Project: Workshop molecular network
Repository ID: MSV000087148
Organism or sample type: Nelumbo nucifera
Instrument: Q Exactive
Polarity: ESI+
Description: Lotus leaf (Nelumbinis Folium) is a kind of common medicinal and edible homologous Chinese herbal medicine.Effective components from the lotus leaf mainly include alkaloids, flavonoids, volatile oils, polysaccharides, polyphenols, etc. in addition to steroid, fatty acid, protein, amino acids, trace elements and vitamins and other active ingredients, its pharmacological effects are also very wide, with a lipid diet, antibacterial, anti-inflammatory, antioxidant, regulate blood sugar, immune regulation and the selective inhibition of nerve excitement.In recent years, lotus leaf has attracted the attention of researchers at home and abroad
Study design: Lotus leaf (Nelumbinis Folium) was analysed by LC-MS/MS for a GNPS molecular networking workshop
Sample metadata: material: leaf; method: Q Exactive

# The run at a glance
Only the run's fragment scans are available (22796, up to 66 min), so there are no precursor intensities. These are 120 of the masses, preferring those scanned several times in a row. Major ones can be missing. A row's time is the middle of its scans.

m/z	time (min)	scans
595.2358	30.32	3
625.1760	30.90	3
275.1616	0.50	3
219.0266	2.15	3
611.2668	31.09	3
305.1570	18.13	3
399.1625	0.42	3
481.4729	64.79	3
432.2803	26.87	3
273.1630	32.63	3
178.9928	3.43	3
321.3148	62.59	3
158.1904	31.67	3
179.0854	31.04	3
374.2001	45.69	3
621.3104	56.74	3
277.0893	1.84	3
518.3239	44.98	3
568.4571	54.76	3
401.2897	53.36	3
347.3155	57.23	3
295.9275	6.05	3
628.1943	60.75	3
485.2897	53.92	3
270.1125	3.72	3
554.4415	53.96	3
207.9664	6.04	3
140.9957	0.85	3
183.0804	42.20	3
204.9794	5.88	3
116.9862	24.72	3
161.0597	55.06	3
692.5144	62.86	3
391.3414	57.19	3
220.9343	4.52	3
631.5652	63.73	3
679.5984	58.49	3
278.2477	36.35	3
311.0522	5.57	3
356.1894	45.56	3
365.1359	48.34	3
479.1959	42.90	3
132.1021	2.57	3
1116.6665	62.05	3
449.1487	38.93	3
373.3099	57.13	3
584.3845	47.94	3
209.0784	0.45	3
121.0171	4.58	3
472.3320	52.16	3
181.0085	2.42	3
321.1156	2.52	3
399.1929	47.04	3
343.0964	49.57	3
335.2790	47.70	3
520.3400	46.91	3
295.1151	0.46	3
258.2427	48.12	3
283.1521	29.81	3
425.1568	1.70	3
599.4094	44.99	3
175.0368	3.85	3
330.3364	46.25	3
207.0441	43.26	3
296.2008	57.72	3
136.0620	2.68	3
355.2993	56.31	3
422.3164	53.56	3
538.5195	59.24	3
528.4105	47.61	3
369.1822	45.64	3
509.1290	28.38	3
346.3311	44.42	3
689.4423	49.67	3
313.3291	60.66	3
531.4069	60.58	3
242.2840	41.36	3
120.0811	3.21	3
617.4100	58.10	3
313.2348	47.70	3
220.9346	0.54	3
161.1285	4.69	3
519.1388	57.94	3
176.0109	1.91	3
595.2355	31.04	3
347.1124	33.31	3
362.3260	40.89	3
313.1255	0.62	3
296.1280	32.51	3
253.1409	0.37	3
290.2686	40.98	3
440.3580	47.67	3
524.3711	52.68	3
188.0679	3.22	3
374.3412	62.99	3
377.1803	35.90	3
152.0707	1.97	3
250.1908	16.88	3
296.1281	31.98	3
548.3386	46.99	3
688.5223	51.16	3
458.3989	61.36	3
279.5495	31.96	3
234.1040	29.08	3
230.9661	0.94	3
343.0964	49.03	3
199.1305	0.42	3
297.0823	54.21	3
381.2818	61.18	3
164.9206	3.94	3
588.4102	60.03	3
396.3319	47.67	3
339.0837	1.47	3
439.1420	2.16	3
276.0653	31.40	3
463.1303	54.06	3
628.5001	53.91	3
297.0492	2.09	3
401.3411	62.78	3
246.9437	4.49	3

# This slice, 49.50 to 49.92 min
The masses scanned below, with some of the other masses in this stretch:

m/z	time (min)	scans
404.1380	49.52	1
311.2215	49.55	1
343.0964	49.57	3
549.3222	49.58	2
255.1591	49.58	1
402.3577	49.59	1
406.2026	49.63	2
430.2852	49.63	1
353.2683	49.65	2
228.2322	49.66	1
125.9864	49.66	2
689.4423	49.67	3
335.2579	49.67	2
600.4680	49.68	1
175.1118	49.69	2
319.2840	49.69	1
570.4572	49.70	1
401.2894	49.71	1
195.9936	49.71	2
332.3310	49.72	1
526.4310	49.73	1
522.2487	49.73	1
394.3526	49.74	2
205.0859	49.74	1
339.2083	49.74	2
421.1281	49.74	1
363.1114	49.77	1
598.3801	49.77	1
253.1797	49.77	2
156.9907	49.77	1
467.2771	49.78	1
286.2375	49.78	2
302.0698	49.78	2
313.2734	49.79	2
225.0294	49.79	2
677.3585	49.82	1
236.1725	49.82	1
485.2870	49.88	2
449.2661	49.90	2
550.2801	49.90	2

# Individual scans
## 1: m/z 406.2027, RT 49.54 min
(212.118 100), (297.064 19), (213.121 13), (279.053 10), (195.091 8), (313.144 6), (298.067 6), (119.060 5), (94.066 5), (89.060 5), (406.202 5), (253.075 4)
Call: Ion formula C26H24N5+; adduct and structure open.
Peaks: 94.066 = C6H8N+; 119.060 = C7H7N2+; 195.091 = C13H11N2+; 212.118 = C13H14N3+; 313.144 = C20H17N4+ loss of C6H7N; 406.202 = C26H24N5+ precursor

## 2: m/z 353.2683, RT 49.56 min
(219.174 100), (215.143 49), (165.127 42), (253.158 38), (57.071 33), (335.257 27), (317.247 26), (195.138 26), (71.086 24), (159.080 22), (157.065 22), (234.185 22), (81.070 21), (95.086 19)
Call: C21H37O4+; most likely C21H36O4 as [M+H]+. No structure assigned.
Peaks: 57.071 = C4H9+; 71.086 = C5H11+; 81.070 = C6H9+; 95.086 = C7H11+; 157.065 = C11H9O+; 159.080 = C11H11O+; 165.127 = C11H17O+; 195.138 = C12H19O2+; 219.174 = C15H23O+; 317.247 = C21H33O2+ loss of 2 H2O

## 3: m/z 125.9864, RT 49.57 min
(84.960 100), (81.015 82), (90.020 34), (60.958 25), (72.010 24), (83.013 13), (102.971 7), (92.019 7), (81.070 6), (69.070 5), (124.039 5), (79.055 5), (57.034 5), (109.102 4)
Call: Not annotated.

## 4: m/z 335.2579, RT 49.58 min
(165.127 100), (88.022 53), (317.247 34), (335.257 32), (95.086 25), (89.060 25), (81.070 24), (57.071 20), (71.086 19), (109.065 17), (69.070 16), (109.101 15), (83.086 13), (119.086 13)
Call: Ion formula C21H35O3+; adduct and structure open.
Peaks: 57.071 = C4H9+; 69.070 = C5H9+; 71.086 = C5H11+; 81.070 = C6H9+; 83.086 = C6H11+; 95.086 = C7H11+; 109.065 = C7H9O+; 109.101 = C8H13+; 119.086 = C9H11+; 165.127 = C11H17O+; 317.247 = C21H33O2+ loss of H2O; 335.257 = C21H35O3+ precursor

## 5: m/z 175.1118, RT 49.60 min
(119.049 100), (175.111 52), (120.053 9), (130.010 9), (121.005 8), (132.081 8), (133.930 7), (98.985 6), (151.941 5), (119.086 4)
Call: Ion formula C12H15O+; adduct and structure open.
Peaks: 119.049 = C8H7O+ loss of C4H8; 119.086 = C9H11+ loss of C3H4O; 175.111 = C12H15O+ precursor

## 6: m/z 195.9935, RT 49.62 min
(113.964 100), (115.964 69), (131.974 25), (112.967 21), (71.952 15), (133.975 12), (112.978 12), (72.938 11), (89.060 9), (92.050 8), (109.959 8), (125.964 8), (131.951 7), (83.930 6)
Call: Reads as inorganic or metal-containing ion.

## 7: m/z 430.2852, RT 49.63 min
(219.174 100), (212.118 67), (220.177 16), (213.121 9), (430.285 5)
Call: Ion formula probably C28H36N3O+.
Peaks: 212.118 = C13H14N3+; 219.174 = C15H23O+; 430.285 = C28H36N3O+ precursor
Chance of each structure for C28H35N3O [M+H]+: CC(C)(C)c1cc(CNC(=Nc2ccccc2)Nc2ccccc2)cc(C(C)(C)C)c1O (in silico): 0.13; other: 0.87

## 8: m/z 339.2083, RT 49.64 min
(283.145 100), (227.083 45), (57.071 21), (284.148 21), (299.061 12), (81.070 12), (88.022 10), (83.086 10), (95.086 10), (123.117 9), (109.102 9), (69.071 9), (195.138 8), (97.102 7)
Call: Neutral losses: C4H8 to 283.145. Low-mass fragments fit 123.117 C9H15+, 109.102 C8H13+, 97.102 C7H13+, 95.086 C7H11+, 83.086 C6H11+, 81.070 C6H9+.

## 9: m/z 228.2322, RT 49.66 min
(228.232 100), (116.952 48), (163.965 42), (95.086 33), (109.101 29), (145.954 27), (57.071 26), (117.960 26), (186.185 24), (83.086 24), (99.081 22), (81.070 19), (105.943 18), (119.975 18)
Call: Ion formula probably C14H30NO+. This spectrum alone may not be enough to confirm it.

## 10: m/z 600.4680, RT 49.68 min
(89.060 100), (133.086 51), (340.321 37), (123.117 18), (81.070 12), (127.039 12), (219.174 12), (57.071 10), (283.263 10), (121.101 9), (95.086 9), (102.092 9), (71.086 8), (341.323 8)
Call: Likely Polidocanol, CCCCCCCCCCCCOCCOCCOCCOCCOCCOCCOCCOCCOCCO or a close isomer (C30H62O10, [M+NH4]+).
Peaks: 57.071 = C4H9+; 71.086 = C5H11+; 81.070 = C6H9+; 89.060 = C4H9O2+; 95.086 = C7H11+; 121.101 = C9H13+; 123.117 = C9H15+; 127.039 = C6H7O3+; 133.086 = C6H13O3+; 219.174 = C15H23O+; 283.263 = C18H35O2+

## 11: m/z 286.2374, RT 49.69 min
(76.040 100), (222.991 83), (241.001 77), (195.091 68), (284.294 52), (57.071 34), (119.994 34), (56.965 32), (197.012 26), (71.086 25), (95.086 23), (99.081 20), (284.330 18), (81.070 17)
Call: Tentatively Gly-C14:0, CCCCCCCCCCCCCC(=O)NCC(=O)O or a related isomer (C16H31NO3, [M+H]+). Much of the strong signal is not assigned to this ion.

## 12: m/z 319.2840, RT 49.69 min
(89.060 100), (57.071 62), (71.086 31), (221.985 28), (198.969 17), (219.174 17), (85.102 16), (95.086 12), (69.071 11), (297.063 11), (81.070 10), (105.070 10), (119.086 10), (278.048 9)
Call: Likely Triethylene Glycol Monododecyl Ether, CCCCCCCCCCCCOCCOCCOCCO or a close isomer (C18H38O4, [M+H]+).
Peaks: 57.071 = C4H9+; 69.071 = C5H9+; 71.086 = C5H11+; 81.070 = C6H9+; 85.102 = C6H13+; 95.086 = C7H11+; 105.070 = C8H9+; 119.086 = C9H11+
Chance of each structure for C18H38O4 [M+H]+: Triethylene Glycol Monododecyl Ether, CCCCCCCCCCCCOCCOCCOCCO: 0.37; other: 0.63

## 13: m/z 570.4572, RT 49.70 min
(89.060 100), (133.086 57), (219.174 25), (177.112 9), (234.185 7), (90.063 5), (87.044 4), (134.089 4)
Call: C29H64NO9+; most likely C29H60O9 as [M+NH4]+. No structure assigned.
Peaks: 87.044 = C4H7O2+; 89.060 = C4H9O2+; 133.086 = C6H13O3+; 177.112 = C8H17O4+; 219.174 = C15H23O+; 234.185 = C15H24NO+
Chance of each structure for C29H60O9 [M+NH4]+: CCCCCCCCCCCC(C)OCCOCCOCCOCCOCCOCCOCCOCCO: 0.26; CCCCCCCCCCCCCOCCOCCOCCOCCOCCOCCOCCOCCO: 0.14; CCCCCCCCCCC(CC)OCCOCCOCCOCCOCCOCCOCCOCCO (in silico): 0.04; CCCCCCC(CCCCCC)OCCOCCOCCOCCOCCOCCOCCOCCO (in silico): 0.03; other: 0.53

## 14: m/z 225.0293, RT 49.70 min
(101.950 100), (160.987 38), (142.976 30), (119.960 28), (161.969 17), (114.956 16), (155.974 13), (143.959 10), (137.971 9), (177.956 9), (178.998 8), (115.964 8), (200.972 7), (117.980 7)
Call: Reads as inorganic or metal-containing ion.

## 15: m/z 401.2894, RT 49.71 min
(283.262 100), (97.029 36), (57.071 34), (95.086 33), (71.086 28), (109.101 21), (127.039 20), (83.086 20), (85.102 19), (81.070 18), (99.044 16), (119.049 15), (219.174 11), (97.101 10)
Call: Ion formula C22H41O6+; adduct and structure open.
Peaks: 57.071 = C4H9+; 71.086 = C5H11+; 81.070 = C6H9+; 83.086 = C6H11+; 85.102 = C6H13+; 95.086 = C7H11+; 97.029 = C5H5O2+; 97.101 = C7H13+; 99.044 = C5H7O2+; 109.101 = C8H13+; 119.049 = C8H7O+; 127.039 = C6H7O3+; 219.174 = C15H23O+

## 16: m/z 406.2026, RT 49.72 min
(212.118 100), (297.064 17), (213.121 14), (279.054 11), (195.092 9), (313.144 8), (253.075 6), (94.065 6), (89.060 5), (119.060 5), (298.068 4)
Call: Ion formula C26H24N5+; adduct and structure open. Class: Benzene and substituted derivatives.
Peaks: 94.065 = C6H8N+; 119.060 = C7H7N2+; 195.092 = C13H11N2+; 212.118 = C13H14N3+

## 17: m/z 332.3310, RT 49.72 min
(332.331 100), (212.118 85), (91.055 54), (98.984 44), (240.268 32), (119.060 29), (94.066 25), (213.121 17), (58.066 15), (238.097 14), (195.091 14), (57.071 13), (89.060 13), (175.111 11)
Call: Ion formula probably C23H42N+.

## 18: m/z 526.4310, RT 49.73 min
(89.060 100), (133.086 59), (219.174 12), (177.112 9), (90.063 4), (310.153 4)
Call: C27H60NO8+; most likely C27H56O8 as [M+NH4]+. No structure assigned. Class: Organooxygen compounds.
Peaks: 219.174 = C15H23O+
Chance of each structure for C27H56O8 [M+NH4]+: CCCCCCCCCCCCCOCCOCCOCCOCCOCCOCCOCCO: 0.19; CCCCCCCCCCCC(C)OCCOCCOCCOCCOCCOCCOCCO (in silico): 0.10; other: 0.71

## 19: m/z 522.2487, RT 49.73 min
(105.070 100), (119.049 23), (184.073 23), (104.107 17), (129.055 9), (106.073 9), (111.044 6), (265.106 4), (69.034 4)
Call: Low-mass fragments fit 129.055 C6H9O3+, 111.044 C6H7O2+, 105.070 C8H9+, 104.107 C5H14NO+. Often a marker: 104.107 (choline); isomers are possible.

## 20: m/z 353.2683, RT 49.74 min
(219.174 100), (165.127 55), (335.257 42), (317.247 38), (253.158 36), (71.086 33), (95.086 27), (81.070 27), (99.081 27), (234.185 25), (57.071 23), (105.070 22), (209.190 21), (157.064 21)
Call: C21H37O4+; most likely C21H36O4 as [M+H]+. No structure assigned.
Peaks: 57.071 = C4H9+; 71.086 = C5H11+; 81.070 = C6H9+; 95.086 = C7H11+; 99.081 = C6H11O+; 105.070 = C8H9+; 157.064 = C11H9O+; 165.127 = C11H17O+; 209.190 = C14H25O+; 219.174 = C15H23O+; 317.247 = C21H33O2+ loss of 2 H2O

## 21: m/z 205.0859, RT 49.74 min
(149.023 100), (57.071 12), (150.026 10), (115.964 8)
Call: Ion formula C12H13O3+; adduct and structure open.
Peaks: 57.071 = C4H9+; 149.023 = C8H5O3+ loss of C4H8
Chance of each structure for C12H14O4 [M+H-H2O]+: Monobutyl phthalate, CCCCOC(=O)c1ccccc1C(=O)O: 0.41; other: 0.59

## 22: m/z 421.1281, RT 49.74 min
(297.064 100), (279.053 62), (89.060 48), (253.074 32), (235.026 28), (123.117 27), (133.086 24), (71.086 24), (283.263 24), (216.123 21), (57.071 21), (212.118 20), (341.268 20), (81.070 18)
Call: Low-mass fragments fit 133.086 C6H13O3+, 123.117 C9H15+, 89.060 C4H9O2+, 81.070 C6H9+, 71.086 C5H11+. Often a marker: 133.086 (polyethylene glycol unit), 89.060 (polyethylene glycol unit); isomers are possible.

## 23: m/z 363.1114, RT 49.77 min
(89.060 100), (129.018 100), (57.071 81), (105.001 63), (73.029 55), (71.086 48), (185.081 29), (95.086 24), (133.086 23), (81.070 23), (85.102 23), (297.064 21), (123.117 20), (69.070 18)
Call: Low-mass fragments fit 133.086 C6H13O3+, 129.018 C5H5O4+, 123.117 C9H15+, 95.086 C7H11+, 89.060 C4H9O2+, 85.102 C6H13+, 81.070 C6H9+, 73.029 C3H5O2+, 69.070 C5H9+. Often a marker: 133.086 (polyethylene glycol unit), 89.060 (polyethylene glycol unit); isomers are possible.

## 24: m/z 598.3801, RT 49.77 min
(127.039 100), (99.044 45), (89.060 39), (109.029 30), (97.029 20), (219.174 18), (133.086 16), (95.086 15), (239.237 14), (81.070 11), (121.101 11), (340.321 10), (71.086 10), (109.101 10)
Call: C28H56NO12+; most likely C28H52O12 as [M+NH4]+. No structure assigned.
Peaks: 71.086 = C5H11+; 81.070 = C6H9+; 89.060 = C4H9O2+; 95.086 = C7H11+; 97.029 = C5H5O2+; 99.044 = C5H7O2+; 109.029 = C6H5O2+; 109.101 = C8H13+; 121.101 = C9H13+; 127.039 = C6H7O3+; 133.086 = C6H13O3+; 219.174 = C15H23O+; 239.237 = C16H31O+; 340.321 = C21H42NO2+

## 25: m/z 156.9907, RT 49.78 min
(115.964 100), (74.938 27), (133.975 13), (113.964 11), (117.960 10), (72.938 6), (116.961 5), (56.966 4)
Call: Reads as inorganic or metal-containing ion.

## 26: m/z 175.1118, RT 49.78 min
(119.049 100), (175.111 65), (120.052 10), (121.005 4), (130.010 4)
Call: Ion formula C12H15O+; adduct and structure open.
Peaks: 119.049 = C8H7O+ loss of C4H8; 175.111 = C12H15O+ precursor

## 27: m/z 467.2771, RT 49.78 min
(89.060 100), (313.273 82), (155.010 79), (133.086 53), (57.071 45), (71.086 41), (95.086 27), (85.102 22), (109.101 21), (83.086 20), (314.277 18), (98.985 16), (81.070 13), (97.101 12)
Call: Probably LPG 16:0, C22H45O9P, as [M+H-H2O]+.
Peaks: 57.071 = C4H9+; 71.086 = C5H11+; 81.070 = C6H9+; 83.086 = C6H11+; 85.102 = C6H13+; 89.060 = C4H9O2+; 95.086 = C7H11+; 97.101 = C7H13+; 98.985 = H4O4P+; 109.101 = C8H13+; 133.086 = C6H13O3+; 155.010 = C3H8O5P+; 313.273 = C19H37O3+

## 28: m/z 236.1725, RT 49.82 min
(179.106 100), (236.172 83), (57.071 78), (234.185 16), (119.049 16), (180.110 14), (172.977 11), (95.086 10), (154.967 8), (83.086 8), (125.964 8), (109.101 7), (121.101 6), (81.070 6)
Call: Likely 3,5-Ditert-butyl-4-hydroxybenzaldehyde, CC(C)(C)c1cc(C=O)cc(C(C)(C)C)c1O (C15H22O2, [M+H]+). The selected precursor is its M+1 isotope peak.

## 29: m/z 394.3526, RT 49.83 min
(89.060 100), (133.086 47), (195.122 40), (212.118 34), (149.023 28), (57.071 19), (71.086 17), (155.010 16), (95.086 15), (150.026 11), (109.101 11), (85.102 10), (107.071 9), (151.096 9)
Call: Ion formula probably C21H48NO5+.
Peaks: 57.071 = C4H9+; 71.086 = C5H11+; 85.102 = C6H13+; 95.086 = C7H11+; 107.071 = C4H11O3+; 109.101 = C8H13+; 151.096 = C6H15O4+; 195.122 = C8H19O5+
Chance of each structure for C21H44O5 [M+NH4]+: 2-[2-[2-(2-tridecoxyethoxy)ethoxy]ethoxy]ethanol, CCCCCCCCCCCCCOCCOCCOCCOCCO: 0.29; other: 0.71

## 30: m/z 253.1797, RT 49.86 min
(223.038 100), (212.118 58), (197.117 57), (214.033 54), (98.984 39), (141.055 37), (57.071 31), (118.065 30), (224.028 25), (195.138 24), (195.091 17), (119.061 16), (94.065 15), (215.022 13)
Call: C15H25O3+; most likely C15H24O3 as [M+H]+. No structure assigned. Much of the strong signal is not assigned to this ion.

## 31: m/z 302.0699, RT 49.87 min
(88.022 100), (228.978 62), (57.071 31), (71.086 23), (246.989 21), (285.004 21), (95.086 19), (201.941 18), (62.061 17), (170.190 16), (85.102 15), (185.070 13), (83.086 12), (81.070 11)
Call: Low-mass fragments fit 95.086 C7H11+, 85.102 C6H13+, 83.086 C6H11+, 81.070 C6H9+.

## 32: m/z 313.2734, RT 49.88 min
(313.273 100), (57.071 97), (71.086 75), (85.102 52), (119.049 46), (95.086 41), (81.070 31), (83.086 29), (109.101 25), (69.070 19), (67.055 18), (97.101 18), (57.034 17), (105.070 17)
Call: Probably MG 16:0, C19H38O4, as [M+H-H2O]+.
Peaks: 57.034 = C3H5O+; 57.071 = C4H9+; 67.055 = C5H7+; 69.070 = C5H9+; 71.086 = C5H11+; 81.070 = C6H9+; 83.086 = C6H11+; 85.102 = C6H13+; 95.086 = C7H11+; 97.101 = C7H13+; 105.070 = C8H9+; 109.101 = C8H13+; 313.273 = C19H37O3+ precursor

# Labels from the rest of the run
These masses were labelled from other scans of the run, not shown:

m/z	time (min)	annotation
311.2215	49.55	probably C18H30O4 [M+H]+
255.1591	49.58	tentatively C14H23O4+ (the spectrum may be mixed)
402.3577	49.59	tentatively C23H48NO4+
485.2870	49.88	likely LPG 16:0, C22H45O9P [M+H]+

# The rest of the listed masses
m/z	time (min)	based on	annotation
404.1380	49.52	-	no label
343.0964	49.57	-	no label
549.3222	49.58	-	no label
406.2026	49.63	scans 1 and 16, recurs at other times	C26H24N5+ (perhaps background, or a peak's tail)
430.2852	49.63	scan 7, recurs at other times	tentatively C28H36N3O+ (perhaps background, or a peak's tail)
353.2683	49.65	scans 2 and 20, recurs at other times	probably C21H36O4 [M+H]+ (perhaps background, or a peak's tail)
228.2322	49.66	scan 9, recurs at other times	tentatively C14H30NO+ (perhaps background, or a peak's tail)
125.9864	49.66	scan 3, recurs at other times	no label (perhaps background, or a peak's tail)
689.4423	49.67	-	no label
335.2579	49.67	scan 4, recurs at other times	C21H35O3+ (perhaps background, or a peak's tail)
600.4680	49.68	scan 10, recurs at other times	likely Polidocanol or an isomer, C30H62O10 [M+NH4]+, usually a lab contaminant (perhaps background, or a peak's tail)
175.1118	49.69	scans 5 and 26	C12H15O+
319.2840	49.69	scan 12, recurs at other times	likely Triethylene Glycol Monododecyl Ether or an isomer, C18H38O4 [M+H]+, usually a lab contaminant (perhaps background, or a peak's tail)
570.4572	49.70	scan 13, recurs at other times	probably C29H60O9 [M+NH4]+ (perhaps background, or a peak's tail)
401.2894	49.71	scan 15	C22H41O6+
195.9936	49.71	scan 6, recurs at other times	probably an inorganic or metal-containing ion (perhaps background, or a peak's tail)
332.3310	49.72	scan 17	tentatively C23H42N+
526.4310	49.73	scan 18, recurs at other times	probably C27H56O8 [M+NH4]+ (perhaps background, or a peak's tail)
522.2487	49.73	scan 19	no label
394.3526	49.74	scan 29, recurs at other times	tentatively C21H48NO5+ (perhaps background, or a peak's tail)
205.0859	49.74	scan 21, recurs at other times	C12H13O3+ (perhaps background, or a peak's tail)
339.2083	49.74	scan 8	no label
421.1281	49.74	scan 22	no label
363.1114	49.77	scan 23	no label
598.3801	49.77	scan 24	probably C28H52O12 [M+NH4]+
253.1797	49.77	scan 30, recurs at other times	probably C15H24O3 [M+H]+ (the spectrum may be mixed) (perhaps background, or a peak's tail)
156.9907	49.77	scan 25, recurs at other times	probably an inorganic or metal-containing ion (perhaps background, or a peak's tail)
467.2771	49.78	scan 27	likely LPG 16:0, C22H45O9P [M+H-H2O]+
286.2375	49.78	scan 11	tentatively Gly-C14:0 or an isomer, C16H31NO3 [M+H]+ (the spectrum may be mixed)
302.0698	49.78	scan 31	no label
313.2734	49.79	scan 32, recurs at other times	likely MG 16:0, C19H38O4 [M+H-H2O]+ (perhaps background, or a peak's tail)
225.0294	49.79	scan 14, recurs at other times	probably an inorganic or metal-containing ion (perhaps background, or a peak's tail)
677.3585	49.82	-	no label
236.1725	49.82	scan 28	perhaps an isotope peak of C15H23O2+
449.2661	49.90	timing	probably [M+H-2H2O]+ of the molecule that gives 485.2870 (likely LPG 16:0)
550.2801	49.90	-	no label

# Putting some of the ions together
- At 49.88 min, 2 masses probably come from one molecule, likely LPG 16:0 (C22H45O9P): 485.2870 [M+H]+ and 449.2661 [M+H-2H2O]+.